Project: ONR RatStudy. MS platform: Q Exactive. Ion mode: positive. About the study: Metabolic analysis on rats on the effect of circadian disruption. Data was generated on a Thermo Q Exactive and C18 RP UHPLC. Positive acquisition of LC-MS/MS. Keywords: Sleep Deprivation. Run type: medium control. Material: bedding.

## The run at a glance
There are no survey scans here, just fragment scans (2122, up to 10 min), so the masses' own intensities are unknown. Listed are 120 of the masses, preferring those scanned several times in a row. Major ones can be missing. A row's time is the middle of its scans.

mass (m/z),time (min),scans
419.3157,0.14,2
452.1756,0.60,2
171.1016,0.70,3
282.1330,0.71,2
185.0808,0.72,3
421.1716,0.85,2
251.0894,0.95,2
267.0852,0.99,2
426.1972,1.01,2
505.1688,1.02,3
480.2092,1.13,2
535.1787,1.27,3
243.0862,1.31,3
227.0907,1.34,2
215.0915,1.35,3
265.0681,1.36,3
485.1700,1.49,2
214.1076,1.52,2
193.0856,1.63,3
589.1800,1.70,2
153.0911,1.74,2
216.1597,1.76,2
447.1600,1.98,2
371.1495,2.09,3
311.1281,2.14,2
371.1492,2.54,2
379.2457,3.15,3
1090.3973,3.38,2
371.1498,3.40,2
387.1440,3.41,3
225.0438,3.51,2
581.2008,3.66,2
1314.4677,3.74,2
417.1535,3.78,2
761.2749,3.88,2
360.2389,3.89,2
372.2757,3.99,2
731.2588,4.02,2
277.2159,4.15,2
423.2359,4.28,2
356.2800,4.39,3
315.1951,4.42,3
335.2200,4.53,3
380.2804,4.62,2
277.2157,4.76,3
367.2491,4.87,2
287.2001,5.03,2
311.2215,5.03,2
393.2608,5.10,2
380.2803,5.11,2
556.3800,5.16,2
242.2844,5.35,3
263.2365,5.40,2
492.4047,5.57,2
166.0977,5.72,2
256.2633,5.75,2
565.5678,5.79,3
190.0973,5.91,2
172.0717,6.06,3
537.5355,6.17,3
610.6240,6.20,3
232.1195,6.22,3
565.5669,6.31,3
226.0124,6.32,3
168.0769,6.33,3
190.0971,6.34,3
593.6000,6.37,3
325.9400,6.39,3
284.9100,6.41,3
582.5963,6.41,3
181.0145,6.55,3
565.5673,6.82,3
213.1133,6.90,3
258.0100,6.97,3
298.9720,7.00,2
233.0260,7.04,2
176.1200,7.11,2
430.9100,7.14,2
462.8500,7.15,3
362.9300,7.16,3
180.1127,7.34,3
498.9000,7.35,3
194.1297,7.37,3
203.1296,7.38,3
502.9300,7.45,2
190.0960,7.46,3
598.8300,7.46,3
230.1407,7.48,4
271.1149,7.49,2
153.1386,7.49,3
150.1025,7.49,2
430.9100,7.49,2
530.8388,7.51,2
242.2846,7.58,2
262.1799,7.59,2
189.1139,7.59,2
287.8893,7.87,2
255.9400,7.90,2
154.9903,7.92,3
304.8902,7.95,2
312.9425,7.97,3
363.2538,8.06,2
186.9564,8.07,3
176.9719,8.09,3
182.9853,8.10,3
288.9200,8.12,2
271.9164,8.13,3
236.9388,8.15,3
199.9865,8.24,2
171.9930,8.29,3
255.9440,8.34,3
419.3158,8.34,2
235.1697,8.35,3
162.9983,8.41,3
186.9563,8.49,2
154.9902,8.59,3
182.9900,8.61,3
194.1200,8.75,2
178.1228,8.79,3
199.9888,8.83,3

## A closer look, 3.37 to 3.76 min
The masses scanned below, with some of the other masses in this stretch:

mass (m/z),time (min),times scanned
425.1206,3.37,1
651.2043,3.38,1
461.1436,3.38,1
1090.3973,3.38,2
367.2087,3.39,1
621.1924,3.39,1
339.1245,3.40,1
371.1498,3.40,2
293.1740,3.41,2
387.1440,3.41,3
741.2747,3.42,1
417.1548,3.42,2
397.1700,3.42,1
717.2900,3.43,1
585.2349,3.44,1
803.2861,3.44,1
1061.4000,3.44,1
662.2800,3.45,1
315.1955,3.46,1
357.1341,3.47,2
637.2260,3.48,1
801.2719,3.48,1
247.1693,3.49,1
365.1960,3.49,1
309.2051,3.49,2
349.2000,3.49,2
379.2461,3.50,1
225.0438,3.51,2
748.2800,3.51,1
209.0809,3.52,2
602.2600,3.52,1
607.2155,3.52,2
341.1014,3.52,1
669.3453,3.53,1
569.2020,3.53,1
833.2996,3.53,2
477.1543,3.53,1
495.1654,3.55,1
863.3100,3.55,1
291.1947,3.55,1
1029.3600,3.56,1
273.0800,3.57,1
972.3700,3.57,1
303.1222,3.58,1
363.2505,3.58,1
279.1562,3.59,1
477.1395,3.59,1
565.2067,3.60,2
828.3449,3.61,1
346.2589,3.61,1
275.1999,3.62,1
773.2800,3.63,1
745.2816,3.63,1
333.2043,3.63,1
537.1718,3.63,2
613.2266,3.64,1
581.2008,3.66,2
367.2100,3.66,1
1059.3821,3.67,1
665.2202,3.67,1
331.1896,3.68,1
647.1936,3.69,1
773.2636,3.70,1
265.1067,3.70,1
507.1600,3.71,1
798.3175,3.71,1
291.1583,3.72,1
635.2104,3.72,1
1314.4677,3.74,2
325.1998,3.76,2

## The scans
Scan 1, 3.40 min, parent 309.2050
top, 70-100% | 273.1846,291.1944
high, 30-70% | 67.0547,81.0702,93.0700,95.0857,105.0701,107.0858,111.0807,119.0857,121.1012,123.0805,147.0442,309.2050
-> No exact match. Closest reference: FA 18:2;O3 ([M+H-2H2O]+ 293.2111), shifted by +15.9949 (+O). That gives C18H29O4+. The link is tentative.
Peaks: 309.2050 precursor | 291.1944 C18H27O3+ (loss of H2O) | 273.1846 C18H25O2+ (loss of 2 H2O) | 123.0805 C8H11O+ | 121.1012 C9H13+ | 119.0857 C9H11+ | 111.0807 C7H11O+ | 107.0858 C8H11+ | 105.0701 C8H9+ | 95.0857 C7H11+ | 93.0700 C7H9+ | 81.0702 C6H9+ | 67.0547 C5H7+

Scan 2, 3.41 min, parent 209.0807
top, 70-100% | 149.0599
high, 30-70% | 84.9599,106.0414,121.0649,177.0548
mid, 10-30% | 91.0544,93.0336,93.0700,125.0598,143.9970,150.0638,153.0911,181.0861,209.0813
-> Ion formula C11H13O4+; adduct and structure open.
Peaks: 209.0813 precursor | 181.0861 C10H13O3+ (loss of CO) | 177.0548 C10H9O3+ (loss of CH4O) | 153.0911 C9H13O2+ (loss of C2O2) | 149.0599 C9H9O2+ (loss of C2H4O2) | 125.0598 C7H9O2+ (loss of C4H4O2) | 121.0649 C8H9O+ (loss of C3H4O3) | 106.0414 C7H6O+• | 93.0700 C7H9+ | 93.0336 C6H5O+ | 91.0544 C7H7+

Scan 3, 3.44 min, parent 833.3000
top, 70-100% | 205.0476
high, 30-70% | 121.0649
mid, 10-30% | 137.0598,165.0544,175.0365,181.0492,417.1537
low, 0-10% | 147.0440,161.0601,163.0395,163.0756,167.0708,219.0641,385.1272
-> Ion C42H50NaO16+, likely [M+Na]+ of C42H50O16; structure open. A better scan would help confirm this.
Possible structures for C42H50O16 [M+Na]+ (probability): 0.16 COc1cc(C(O)C(CO)Oc2c(OC)cc(C3OCC4C(c5cc(OC)c(OC(CO)C(O)c6ccc(O)c(OC)c6)c(OC)c5)OCC34)cc2OC)ccc1O | 0.04 COc1cc(C(O)C(CO)Oc2ccc(C(O)C(CO)Oc3c(OC)cc(C4OCC5C(c6cc(OC)c(O)c(OC)c6)OCC45)cc3OC)cc2OC)ccc1O | 0.03 COc1cc(C(O)C(CO)Oc2c(OC)cc(C(O)C(CO)Oc3c(OC)cc(C4Oc5c(OC)cc(C=CCO)cc5C4CO)cc3OC)cc2OC)ccc1O | 0.03 COc1cc(C(O)C(CO)Oc2c(OC)cc(C3OCC4C(c5cc(OC)c(OC(CO)C(O)c6cccc(O)c6OC)c(OC)c5)OCC34)cc2OC)ccc1O | 0.74 none of these
Peaks: 205.0476 C9H10NaO4+ | 181.0492 C9H9O4+ | 175.0365 C8H8NaO3+ | 167.0708 C9H11O3+ | 165.0544 C9H9O3+ | 163.0756 C10H11O2+ | 163.0395 C9H7O3+ | 161.0601 C10H9O2+ | 147.0440 C9H7O2+ | 137.0598 C8H9O2+ | 121.0649 C8H9O+

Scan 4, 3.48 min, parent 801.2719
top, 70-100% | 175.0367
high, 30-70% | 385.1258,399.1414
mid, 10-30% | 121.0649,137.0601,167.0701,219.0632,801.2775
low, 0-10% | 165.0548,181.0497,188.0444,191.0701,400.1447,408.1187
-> Tentatively COc1cc(C(O)C(CO)Oc2ccc(C(O)C(CO)Oc3c(OC)cc(C4Oc5c(OC)cc(C=CC=O)cc5C4CO)cc3OC)cc2OC)ccc1O (C41H46O15, [M+Na]+).
Possible structures for C41H46O15 [M+Na]+ (probability): 0.61 COc1cc(C(O)C(CO)Oc2ccc(C(O)C(CO)Oc3c(OC)cc(C4Oc5c(OC)cc(C=CC=O)cc5C4CO)cc3OC)cc2OC)ccc1O | 0.39 none of these
Peaks: 801.2775 precursor | 399.1414 C20H24NaO7+ | 385.1258 C19H22NaO7+ | 219.0632 C10H12NaO4+ | 191.0701 C11H11O3+ | 181.0497 C9H9O4+ | 175.0367 C8H8NaO3+ | 167.0701 C9H11O3+ | 165.0548 C9H9O3+ | 137.0601 C8H9O2+ | 121.0649 C8H9O+

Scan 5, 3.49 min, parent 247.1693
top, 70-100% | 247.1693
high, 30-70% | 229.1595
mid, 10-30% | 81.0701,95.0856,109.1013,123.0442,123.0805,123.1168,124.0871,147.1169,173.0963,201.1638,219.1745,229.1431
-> Ion formula C16H23O2+; adduct and structure open.
Peaks: 247.1693 precursor | 229.1595 C16H21O+ (loss of H2O) | 219.1745 C15H23O+ (loss of CO) | 201.1638 C15H21+ (loss of CH2O2) | 173.0963 C12H13O+ (loss of C4H10O) | 147.1169 C11H15+ | 123.1168 C9H15+ | 123.0805 C8H11O+ | 123.0442 C7H7O2+ | 109.1013 C8H13+ | 95.0856 C7H11+ | 81.0701 C6H9+

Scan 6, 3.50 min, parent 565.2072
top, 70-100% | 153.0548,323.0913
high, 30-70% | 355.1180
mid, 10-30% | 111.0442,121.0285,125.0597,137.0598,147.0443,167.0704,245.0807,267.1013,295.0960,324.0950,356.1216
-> Ion C31H33O10+, likely [M+H]+ of C31H32O10; structure open.
Peaks: 355.1180 C20H19O6+ | 323.0913 C19H15O5+ | 295.0960 C18H15O4+ | 267.1013 C17H15O3+ | 245.0807 C14H13O4+ | 167.0704 C9H11O3+ | 153.0548 C8H9O3+ | 147.0443 C9H7O2+ | 137.0598 C8H9O2+ | 125.0597 C7H9O2+ | 121.0285 C7H5O2+ | 111.0442 C6H7O2+

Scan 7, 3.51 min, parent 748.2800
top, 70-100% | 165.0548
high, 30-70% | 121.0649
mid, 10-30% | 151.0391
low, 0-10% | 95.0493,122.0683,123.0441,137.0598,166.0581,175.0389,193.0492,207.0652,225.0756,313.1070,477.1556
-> Best ion formula, uncertain: C36H46NO16+.
Peaks: 165.0548 C9H9O3+ | 151.0391 C8H7O3+ | 121.0649 C8H9O+

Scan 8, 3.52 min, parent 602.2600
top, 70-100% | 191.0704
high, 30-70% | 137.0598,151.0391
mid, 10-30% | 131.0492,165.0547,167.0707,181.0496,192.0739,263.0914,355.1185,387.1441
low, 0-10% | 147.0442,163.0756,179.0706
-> [M+NH4]+ of C31H36O11; a weak lead is COc1ccc(C2OCC3C(c4cc(OC)c(OC(CO)C(O)c5ccc(O)c(OC)c5)c(OC)c4)OCC23)cc1O or something close to it.
Peaks: 387.1441 C21H23O7+ | 355.1185 C20H19O6+ | 263.0914 C14H15O5+ | 191.0704 C11H11O3+ | 181.0496 C9H9O4+ | 179.0706 C10H11O3+ | 167.0707 C9H11O3+ | 165.0547 C9H9O3+ | 163.0756 C10H11O2+ | 151.0391 C8H7O3+ | 147.0442 C9H7O2+ | 137.0598 C8H9O2+ | 131.0492 C9H7O+

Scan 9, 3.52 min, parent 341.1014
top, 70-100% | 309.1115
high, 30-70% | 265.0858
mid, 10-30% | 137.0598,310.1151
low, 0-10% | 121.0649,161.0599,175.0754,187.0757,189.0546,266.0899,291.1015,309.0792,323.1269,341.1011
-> Best ion formula, uncertain: C19H17O6+.

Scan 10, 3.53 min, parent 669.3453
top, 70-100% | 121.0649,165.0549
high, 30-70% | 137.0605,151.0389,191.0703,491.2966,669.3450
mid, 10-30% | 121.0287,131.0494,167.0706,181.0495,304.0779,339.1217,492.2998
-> Fragments with one fitting formula: 137.0605 C8H9O2+. Formula candidates: C41H49O8+ 0.08.

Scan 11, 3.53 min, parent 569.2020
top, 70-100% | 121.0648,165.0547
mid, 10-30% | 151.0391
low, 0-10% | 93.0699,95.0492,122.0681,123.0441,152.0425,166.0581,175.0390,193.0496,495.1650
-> Best ion formula, uncertain: C30H33O11+.
Peaks: 193.0496 C10H9O4+ | 175.0390 C10H7O3+ | 165.0547 C9H9O3+ | 151.0391 C8H7O3+ | 121.0648 C8H9O+ | 95.0492 C6H7O+

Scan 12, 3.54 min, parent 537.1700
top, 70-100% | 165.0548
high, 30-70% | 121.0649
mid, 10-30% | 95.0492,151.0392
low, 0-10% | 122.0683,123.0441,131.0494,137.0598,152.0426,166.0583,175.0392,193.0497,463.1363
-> Formula candidates: C24H29N2O12+ 0.15.

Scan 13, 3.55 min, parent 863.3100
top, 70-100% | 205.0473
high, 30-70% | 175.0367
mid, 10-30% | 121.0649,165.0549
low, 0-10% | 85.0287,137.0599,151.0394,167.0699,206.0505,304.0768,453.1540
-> Best ion formula, uncertain: C43H52NaO17+.
Peaks: 205.0473 C9H10NaO4+ | 175.0367 C8H8NaO3+ | 165.0549 C9H9O3+ | 151.0394 C8H7O3+ | 137.0599 C8H9O2+ | 121.0649 C8H9O+

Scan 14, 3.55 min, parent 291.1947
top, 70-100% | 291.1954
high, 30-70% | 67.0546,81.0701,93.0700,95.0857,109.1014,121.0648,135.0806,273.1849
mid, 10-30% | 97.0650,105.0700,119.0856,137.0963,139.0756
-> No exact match. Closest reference: FA 18:2;O3 ([M+H-2H2O]+ 293.2111), shifted by -2.0157 (-H2). That gives C18H27O3+. Treat the relationship as a lead only.
Peaks: 291.1954 precursor | 273.1849 C18H25O2+ (loss of H2O) | 137.0963 C9H13O+ | 135.0806 C9H11O+ | 121.0648 C8H9O+ | 119.0856 C9H11+ | 109.1014 C8H13+ | 105.0700 C8H9+ | 97.0650 C6H9O+ | 95.0857 C7H11+ | 93.0700 C7H9+ | 81.0701 C6H9+ | 67.0546 C5H7+

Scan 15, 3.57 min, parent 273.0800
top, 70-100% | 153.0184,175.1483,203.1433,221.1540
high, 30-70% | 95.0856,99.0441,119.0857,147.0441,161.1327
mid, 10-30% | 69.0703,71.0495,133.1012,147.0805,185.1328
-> Fragments with one fitting formula: 133.1012 C10H13+, 119.0857 C9H11+, 95.0856 C7H11+, 71.0495 C4H7O+, 69.0703 C5H9+.

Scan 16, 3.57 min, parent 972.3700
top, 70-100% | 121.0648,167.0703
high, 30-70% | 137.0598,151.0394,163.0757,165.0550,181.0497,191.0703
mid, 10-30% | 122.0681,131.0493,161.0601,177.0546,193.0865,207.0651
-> Best ion formula, uncertain: C44H62NO23+.
Peaks: 207.0651 C11H11O4+ | 193.0865 C11H13O3+ | 191.0703 C11H11O3+ | 181.0497 C9H9O4+ | 177.0546 C10H9O3+ | 167.0703 C9H11O3+ | 165.0550 C9H9O3+ | 163.0757 C10H11O2+ | 161.0601 C10H9O2+ | 151.0394 C8H7O3+ | 137.0598 C8H9O2+ | 131.0493 C9H7O+ | 121.0648 C8H9O+

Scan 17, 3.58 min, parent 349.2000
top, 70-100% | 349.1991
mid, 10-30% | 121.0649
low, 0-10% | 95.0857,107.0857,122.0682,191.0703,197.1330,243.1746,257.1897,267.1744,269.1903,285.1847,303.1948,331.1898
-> Ion formula C20H29O5+; adduct and structure open.
Peaks: 349.1991 precursor | 331.1898 C20H27O4+ (loss of H2O) | 303.1948 C19H27O3+ (loss of CH2O2) | 285.1847 C19H25O2+ (loss of CH2O2 + H2O) | 269.1903 C19H25O+ (loss of CH4O4) | 267.1744 C19H23O+ | 257.1897 C18H25O+ (loss of C2H4O4) | 243.1746 C17H23O+ | 197.1330 C15H17+ | 191.0703 C11H11O3+ | 121.0649 C8H9O+ | 107.0857 C8H11+ | 95.0857 C7H11+

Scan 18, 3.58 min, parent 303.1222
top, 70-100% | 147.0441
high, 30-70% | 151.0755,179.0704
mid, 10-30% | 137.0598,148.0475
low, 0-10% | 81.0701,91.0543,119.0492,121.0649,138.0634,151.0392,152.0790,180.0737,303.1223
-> [M+H]+ of C17H18O5; a weak lead is 1,2-bis(4-hydroxy-3-methoxyphenyl)propan-1-one, COc1cc(C(=O)C(C)c2ccc(O)c(OC)c2)ccc1O or something close to it.
Possible structures for C17H18O5 [M+H]+ (probability): 0.18 1,2-bis(4-hydroxy-3-methoxyphenyl)propan-1-one, COc1cc(C(=O)C(C)c2ccc(O)c(OC)c2)ccc1O | 0.05 2-methoxy-5-[1-(6-methoxy-1,3-benzodioxol-5-yl)ethyl]phenol, COc1ccc(C(C)c2cc3c(cc2OC)OCO3)cc1O | 0.77 none of these
Peaks: 303.1223 precursor | 179.0704 C10H11O3+ | 151.0755 C9H11O2+ | 151.0392 C8H7O3+ | 147.0441 C9H7O2+ | 137.0598 C8H9O2+

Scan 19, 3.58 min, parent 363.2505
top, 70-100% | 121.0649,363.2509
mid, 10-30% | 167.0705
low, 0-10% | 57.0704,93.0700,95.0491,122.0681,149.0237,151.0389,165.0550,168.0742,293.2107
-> Best ion formula, uncertain: C22H35O4+. A better scan would help confirm this.
Possible structures (probability): 0.09 Dinorhyocholic acid, CC(C(=O)O)C1CCC2C3C(O)C(O)C4CC(O)CCC4(C)C3CCC12C as [M+H-H2O]+ | 0.07 CC1C(=O)OC2CC3C4CCC5CC(O)C(O)CC5(C)C4CCC3(C)C21 as [M+H]+ | 0.05 CC(C(=O)O)C1CCC2C3CCC4CC(O)CCC4(C)C3C(=O)CC12C as [M+H]+ | 0.05 Dinoravicholic acid, CC(C(=O)O)C1C(O)CC2C3C(O)CC4CC(O)CCC4(C)C3CCC21C as [M+H-H2O]+ | 0.74 none of these
Peaks: 363.2509 precursor | 167.0705 C9H11O3+ | 121.0649 C8H9O+ | 57.0704 C4H9+

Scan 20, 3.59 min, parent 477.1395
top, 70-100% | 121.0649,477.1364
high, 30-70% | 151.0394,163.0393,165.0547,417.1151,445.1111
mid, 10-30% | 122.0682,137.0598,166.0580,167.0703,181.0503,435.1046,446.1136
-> Best ion formula, uncertain: C23H25O11+.
Peaks: 477.1364 precursor | 445.1111 C22H21O10+ (loss of CH4O) | 181.0503 C9H9O4+ | 167.0703 C9H11O3+ | 165.0547 C9H9O3+ | 163.0393 C9H7O3+ | 151.0394 C8H7O3+ | 137.0598 C8H9O2+ | 121.0649 C8H9O+

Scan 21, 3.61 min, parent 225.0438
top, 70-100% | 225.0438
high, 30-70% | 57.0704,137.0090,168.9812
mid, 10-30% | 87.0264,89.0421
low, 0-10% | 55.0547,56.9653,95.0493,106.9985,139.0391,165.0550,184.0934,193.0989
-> Best ion formula, uncertain: C8H17OS3+.
Possible structures for C8H16OS3 [M+H]+ (probability): 0.08 CC1(C)CS(=O)CC(C)(C)SS1 (in silico) | 0.05 Foetisulfide A, CCC(C)SSCC=C[S+](C)[O-] | 0.04 CC1(C)CS(=O)C(C)(C)CSS1 (in silico) | 0.03 CC1(C)CSSCC(C)(C)S1=O (in silico) | 0.80 none of these
Peaks: 225.0438 precursor | 168.9812 C4H9OS3+ (loss of C4H8) | 137.0090 C4H9OS2+ (loss of C4H8S) | 106.9985 C3H7S2+ | 95.0493 C6H7O+ | 89.0421 C4H9S+ | 87.0264 C4H7S+ | 57.0704 C4H9+ | 55.0547 C4H7+

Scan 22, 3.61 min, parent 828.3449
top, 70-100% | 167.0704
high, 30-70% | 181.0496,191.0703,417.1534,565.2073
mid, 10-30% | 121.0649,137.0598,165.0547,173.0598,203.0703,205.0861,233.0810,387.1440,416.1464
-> Appears at about the same time as scan 3, and together they fit one molecule, C42H50O16, as [M+Na]+ there and [M+NH4]+ here. The ion is then C42H54NO16+.
Possible structures for C42H50O16 [M+NH4]+ (probability): 0.20 COc1cc(C(O)C(CO)Oc2ccc(C(O)C(CO)Oc3c(OC)cc(C4OCC5C(c6cc(OC)c(O)c(OC)c6)OCC45)cc3OC)cc2OC)ccc1O | 0.07 COc1cc(C(O)C(CO)Oc2c(OC)cc(C3OCC4C(c5cc(OC)c(OC(CO)C(O)c6ccc(O)c(OC)c6)c(OC)c5)OCC34)cc2OC)ccc1O | 0.03 Phyllostadimer A, COc1cc(C(O)C2COC(c3cc(OC)c(O)c(OC)c3)C(C3COC(C(O)c4ccc(O)c(OC)c4)COC3c3cc(OC)c(O)c(OC)c3)CO2)ccc1O | 0.70 none of these
Peaks: 565.2073 C31H33O10+ | 417.1534 C22H25O8+ | 416.1464 C22H24O8+• | 387.1440 C21H23O7+ | 233.0810 C13H13O4+ | 205.0861 C12H13O3+ | 203.0703 C12H11O3+ | 191.0703 C11H11O3+ | 181.0496 C9H9O4+ | 173.0598 C11H9O2+ | 167.0704 C9H11O3+ | 165.0547 C9H9O3+ | 137.0598 C8H9O2+ | 121.0649 C8H9O+

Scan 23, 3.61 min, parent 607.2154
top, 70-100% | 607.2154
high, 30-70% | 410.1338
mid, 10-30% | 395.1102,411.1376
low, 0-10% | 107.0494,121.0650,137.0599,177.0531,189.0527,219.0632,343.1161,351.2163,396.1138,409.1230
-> Elutes with scan 8, and together they fit one molecule, C31H36O11, as [M+NH4]+ there and [M+Na]+ here. That would make the ion C31H36NaO11+.
Possible structures for C31H36O11 [M+Na]+ (probability): 0.25 buddlenol B, COc1cc(C(O)C(CO)Oc2c(OC)cc(C3Oc4c(OC)cc(C=CCO)cc4C3CO)cc2OC)ccc1O | 0.23 Hedyotol C, COc1cc(C(O)C(CO)Oc2c(OC)cc(C3OCC4C(c5ccc(O)c(OC)c5)OCC34)cc2OC)ccc1O | 0.52 none of these
Peaks: 607.2154 precursor | 410.1338 C21H23NaO7+• | 395.1102 C20H20NaO7+ | 177.0531 C8H10NaO3+

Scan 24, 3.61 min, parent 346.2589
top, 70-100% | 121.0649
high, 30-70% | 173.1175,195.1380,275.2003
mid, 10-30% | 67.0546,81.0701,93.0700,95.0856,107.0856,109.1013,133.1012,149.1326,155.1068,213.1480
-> Ion C18H36NO5+, likely [M+NH4]+ of C18H32O5; structure open.
Peaks: 275.2003 C18H27O2+ | 213.1480 C12H21O3+ | 173.1175 C9H17O3+ | 155.1068 C9H15O2+ | 149.1326 C11H17+ | 133.1012 C10H13+ | 121.0649 C8H9O+ | 109.1013 C8H13+ | 107.0856 C8H11+ | 95.0856 C7H11+ | 93.0700 C7H9+ | 81.0701 C6H9+ | 67.0546 C5H7+

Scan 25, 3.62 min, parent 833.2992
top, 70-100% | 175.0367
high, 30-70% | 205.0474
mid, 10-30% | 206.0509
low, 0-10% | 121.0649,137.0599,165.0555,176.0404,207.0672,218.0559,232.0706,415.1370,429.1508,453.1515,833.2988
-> Ion C42H50NaO16+, likely [M+Na]+ of C42H50O16; structure open.
Possible structures for C42H50O16 [M+Na]+ (probability): 0.22 COc1cc(C(O)C(CO)Oc2c(OC)cc(C3OCC4C(c5cc(OC)c(OC(CO)C(O)c6ccc(O)c(OC)c6)c(OC)c5)OCC34)cc2OC)ccc1O | 0.06 COc1cc(C(O)C(CO)Oc2ccc(C(O)C(CO)Oc3c(OC)cc(C4OCC5C(c6cc(OC)c(O)c(OC)c6)OCC45)cc3OC)cc2OC)ccc1O | 0.05 COc1cc(C(O)C(CO)Oc2c(OC)cc(C(O)C(CO)Oc3c(OC)cc(C4Oc5c(OC)cc(C=CCO)cc5C4CO)cc3OC)cc2OC)ccc1O | 0.04 COc1cc(C(O)C(CO)Oc2c(OC)cc(C3OCC4C(c5cc(OC)c(OC(CO)C(O)c6cccc(O)c6OC)c(OC)c5)OCC34)cc2OC)ccc1O | 0.63 none of these
Peaks: 833.2988 precursor | 205.0474 C9H10NaO4+ | 175.0367 C8H8NaO3+

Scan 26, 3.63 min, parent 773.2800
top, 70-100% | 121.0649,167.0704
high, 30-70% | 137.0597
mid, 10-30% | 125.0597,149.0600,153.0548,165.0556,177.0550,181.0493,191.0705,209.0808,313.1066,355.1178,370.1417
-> Best ion formula, uncertain: C42H45O14+.
Peaks: 370.1417 C21H22O6+• | 355.1178 C20H19O6+ | 313.1066 C18H17O5+ | 209.0808 C11H13O4+ | 191.0705 C11H11O3+ | 181.0493 C9H9O4+ | 177.0550 C10H9O3+ | 167.0704 C9H11O3+ | 165.0556 C9H9O3+ | 153.0548 C8H9O3+ | 149.0600 C9H9O2+ | 137.0597 C8H9O2+ | 125.0597 C7H9O2+ | 121.0649 C8H9O+

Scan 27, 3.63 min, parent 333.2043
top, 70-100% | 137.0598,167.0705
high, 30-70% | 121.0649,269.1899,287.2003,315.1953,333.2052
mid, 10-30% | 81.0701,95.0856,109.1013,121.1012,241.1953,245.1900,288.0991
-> Ion C20H29O4+, likely [M+H]+ of C20H28O4; structure open.
Peaks: 333.2052 precursor | 315.1953 C20H27O3+ (loss of H2O) | 287.2003 C19H27O2+ (loss of CH2O2) | 269.1899 C19H25O+ (loss of CH2O2 + H2O) | 245.1900 C17H25O+ (loss of C3H4O3) | 241.1953 C18H25+ (loss of C2H4O4) | 167.0705 C9H11O3+ | 137.0598 C8H9O2+ | 121.1012 C9H13+ | 121.0649 C8H9O+ | 109.1013 C8H13+ | 95.0856 C7H11+ | 81.0701 C6H9+

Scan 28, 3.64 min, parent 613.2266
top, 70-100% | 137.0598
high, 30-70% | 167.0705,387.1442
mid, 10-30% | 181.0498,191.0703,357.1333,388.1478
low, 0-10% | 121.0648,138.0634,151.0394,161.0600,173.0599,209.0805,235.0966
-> Ion C32H37O12+, likely [M+H]+ of C32H36O12; structure open.
Peaks: 387.1442 C21H23O7+ | 357.1333 C20H21O6+ | 235.0966 C13H15O4+ | 209.0805 C11H13O4+ | 191.0703 C11H11O3+ | 181.0498 C9H9O4+ | 173.0599 C11H9O2+ | 167.0705 C9H11O3+ | 161.0600 C10H9O2+ | 151.0394 C8H7O3+ | 137.0598 C8H9O2+ | 121.0648 C8H9O+

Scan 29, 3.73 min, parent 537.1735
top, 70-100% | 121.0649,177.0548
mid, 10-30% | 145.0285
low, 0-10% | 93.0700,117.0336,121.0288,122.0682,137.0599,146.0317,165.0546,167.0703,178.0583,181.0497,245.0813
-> Formula candidates: C24H29N2O12+ 0.14.

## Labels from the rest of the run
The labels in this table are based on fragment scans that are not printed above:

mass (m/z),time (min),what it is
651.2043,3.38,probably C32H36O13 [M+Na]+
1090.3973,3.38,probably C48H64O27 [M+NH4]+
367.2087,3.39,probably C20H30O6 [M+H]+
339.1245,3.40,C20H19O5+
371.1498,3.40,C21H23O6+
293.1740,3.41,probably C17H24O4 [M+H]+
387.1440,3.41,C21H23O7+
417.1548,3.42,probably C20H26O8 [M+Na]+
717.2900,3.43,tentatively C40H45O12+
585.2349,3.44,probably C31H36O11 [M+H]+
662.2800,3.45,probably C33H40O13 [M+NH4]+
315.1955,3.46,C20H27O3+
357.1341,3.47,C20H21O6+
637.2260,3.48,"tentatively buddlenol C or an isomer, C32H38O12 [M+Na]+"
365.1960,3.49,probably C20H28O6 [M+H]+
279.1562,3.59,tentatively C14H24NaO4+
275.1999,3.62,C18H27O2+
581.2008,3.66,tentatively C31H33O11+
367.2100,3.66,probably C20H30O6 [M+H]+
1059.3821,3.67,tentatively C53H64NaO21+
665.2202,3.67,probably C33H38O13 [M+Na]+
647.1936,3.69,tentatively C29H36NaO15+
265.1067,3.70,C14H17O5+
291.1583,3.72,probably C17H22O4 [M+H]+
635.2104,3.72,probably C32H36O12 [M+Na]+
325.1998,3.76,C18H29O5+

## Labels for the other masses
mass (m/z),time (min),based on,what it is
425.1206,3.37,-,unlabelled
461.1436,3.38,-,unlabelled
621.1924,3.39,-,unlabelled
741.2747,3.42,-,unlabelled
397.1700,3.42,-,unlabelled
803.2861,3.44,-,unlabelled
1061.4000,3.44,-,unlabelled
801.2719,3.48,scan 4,"tentatively COc1cc(C(O)C(CO)Oc2ccc(C(O)C(CO)Oc3c(OC)cc(C4Oc5c(OC)cc(C=CC=O)cc5C4CO)cc3OC)cc2OC)ccc1O, C41H46O15 [M+Na]+"
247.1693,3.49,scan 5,C16H23O2+
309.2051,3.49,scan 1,C18H29O4+
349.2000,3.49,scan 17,C20H29O5+
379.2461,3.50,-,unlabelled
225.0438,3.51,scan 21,tentatively C8H17OS3+
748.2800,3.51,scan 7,tentatively C36H46NO16+
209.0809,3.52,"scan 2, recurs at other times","C11H13O4+ (perhaps background, or a peak's tail)"
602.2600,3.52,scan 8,"tentatively COc1ccc(C2OCC3C(c4cc(OC)c(OC(CO)C(O)c5ccc(O)c(OC)c5)c(OC)c4)OCC23)cc1O or an isomer, C31H36O11 [M+NH4]+"
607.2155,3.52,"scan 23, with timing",probably [M+Na]+ of the molecule that gives 602.2600 (C31H36O11)
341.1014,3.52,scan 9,tentatively C19H17O6+
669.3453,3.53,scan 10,unlabelled
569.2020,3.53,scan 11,tentatively C30H33O11+
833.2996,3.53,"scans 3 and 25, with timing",probably [M+Na]+ of the molecule that gives 828.3449 (C42H50O16)
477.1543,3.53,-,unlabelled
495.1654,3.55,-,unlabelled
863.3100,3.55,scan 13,tentatively C43H52NaO17+
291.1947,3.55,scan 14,C18H27O3+
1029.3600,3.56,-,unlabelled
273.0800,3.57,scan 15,unlabelled
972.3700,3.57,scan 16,tentatively C44H62NO23+
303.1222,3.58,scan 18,"tentatively 1,2-bis(4-hydroxy-3-methoxyphenyl)propan-1-one or an isomer, C17H18O5 [M+H]+"
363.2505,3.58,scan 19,tentatively C22H35O4+
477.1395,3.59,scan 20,tentatively C23H25O11+
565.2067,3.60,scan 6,probably C31H32O10 [M+H]+
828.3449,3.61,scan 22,probably C42H50O16 [M+NH4]+
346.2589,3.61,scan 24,probably C18H32O5 [M+NH4]+
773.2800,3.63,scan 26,tentatively C42H45O14+
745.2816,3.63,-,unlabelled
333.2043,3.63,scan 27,probably C20H28O4 [M+H]+
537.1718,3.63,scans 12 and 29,unlabelled
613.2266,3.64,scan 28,probably C32H36O12 [M+H]+
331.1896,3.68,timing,probably [M+H-2H2O]+ of the molecule that gives 367.2100 (C20H30O6)
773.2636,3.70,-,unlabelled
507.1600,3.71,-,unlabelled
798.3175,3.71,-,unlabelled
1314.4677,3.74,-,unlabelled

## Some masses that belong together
- At 3.52 min, 2 masses probably come from one molecule, tentatively COc1ccc(C2OCC3C(c4cc(OC)c(OC(CO)C(O)c5ccc(O)c(OC)c5)c(OC)c4)OCC23)cc1O or an isomer (C31H36O11): 602.2600 [M+NH4]+ and 607.2155 [M+Na]+.
- At 3.61 min, 2 masses probably come from one molecule, C42H50O16: 828.3449 [M+NH4]+ and 833.2996 [M+Na]+.
- At 3.66 min, 2 masses probably come from one molecule, C20H30O6: 367.2100 [M+H]+ and 331.1896 [M+H-2H2O]+.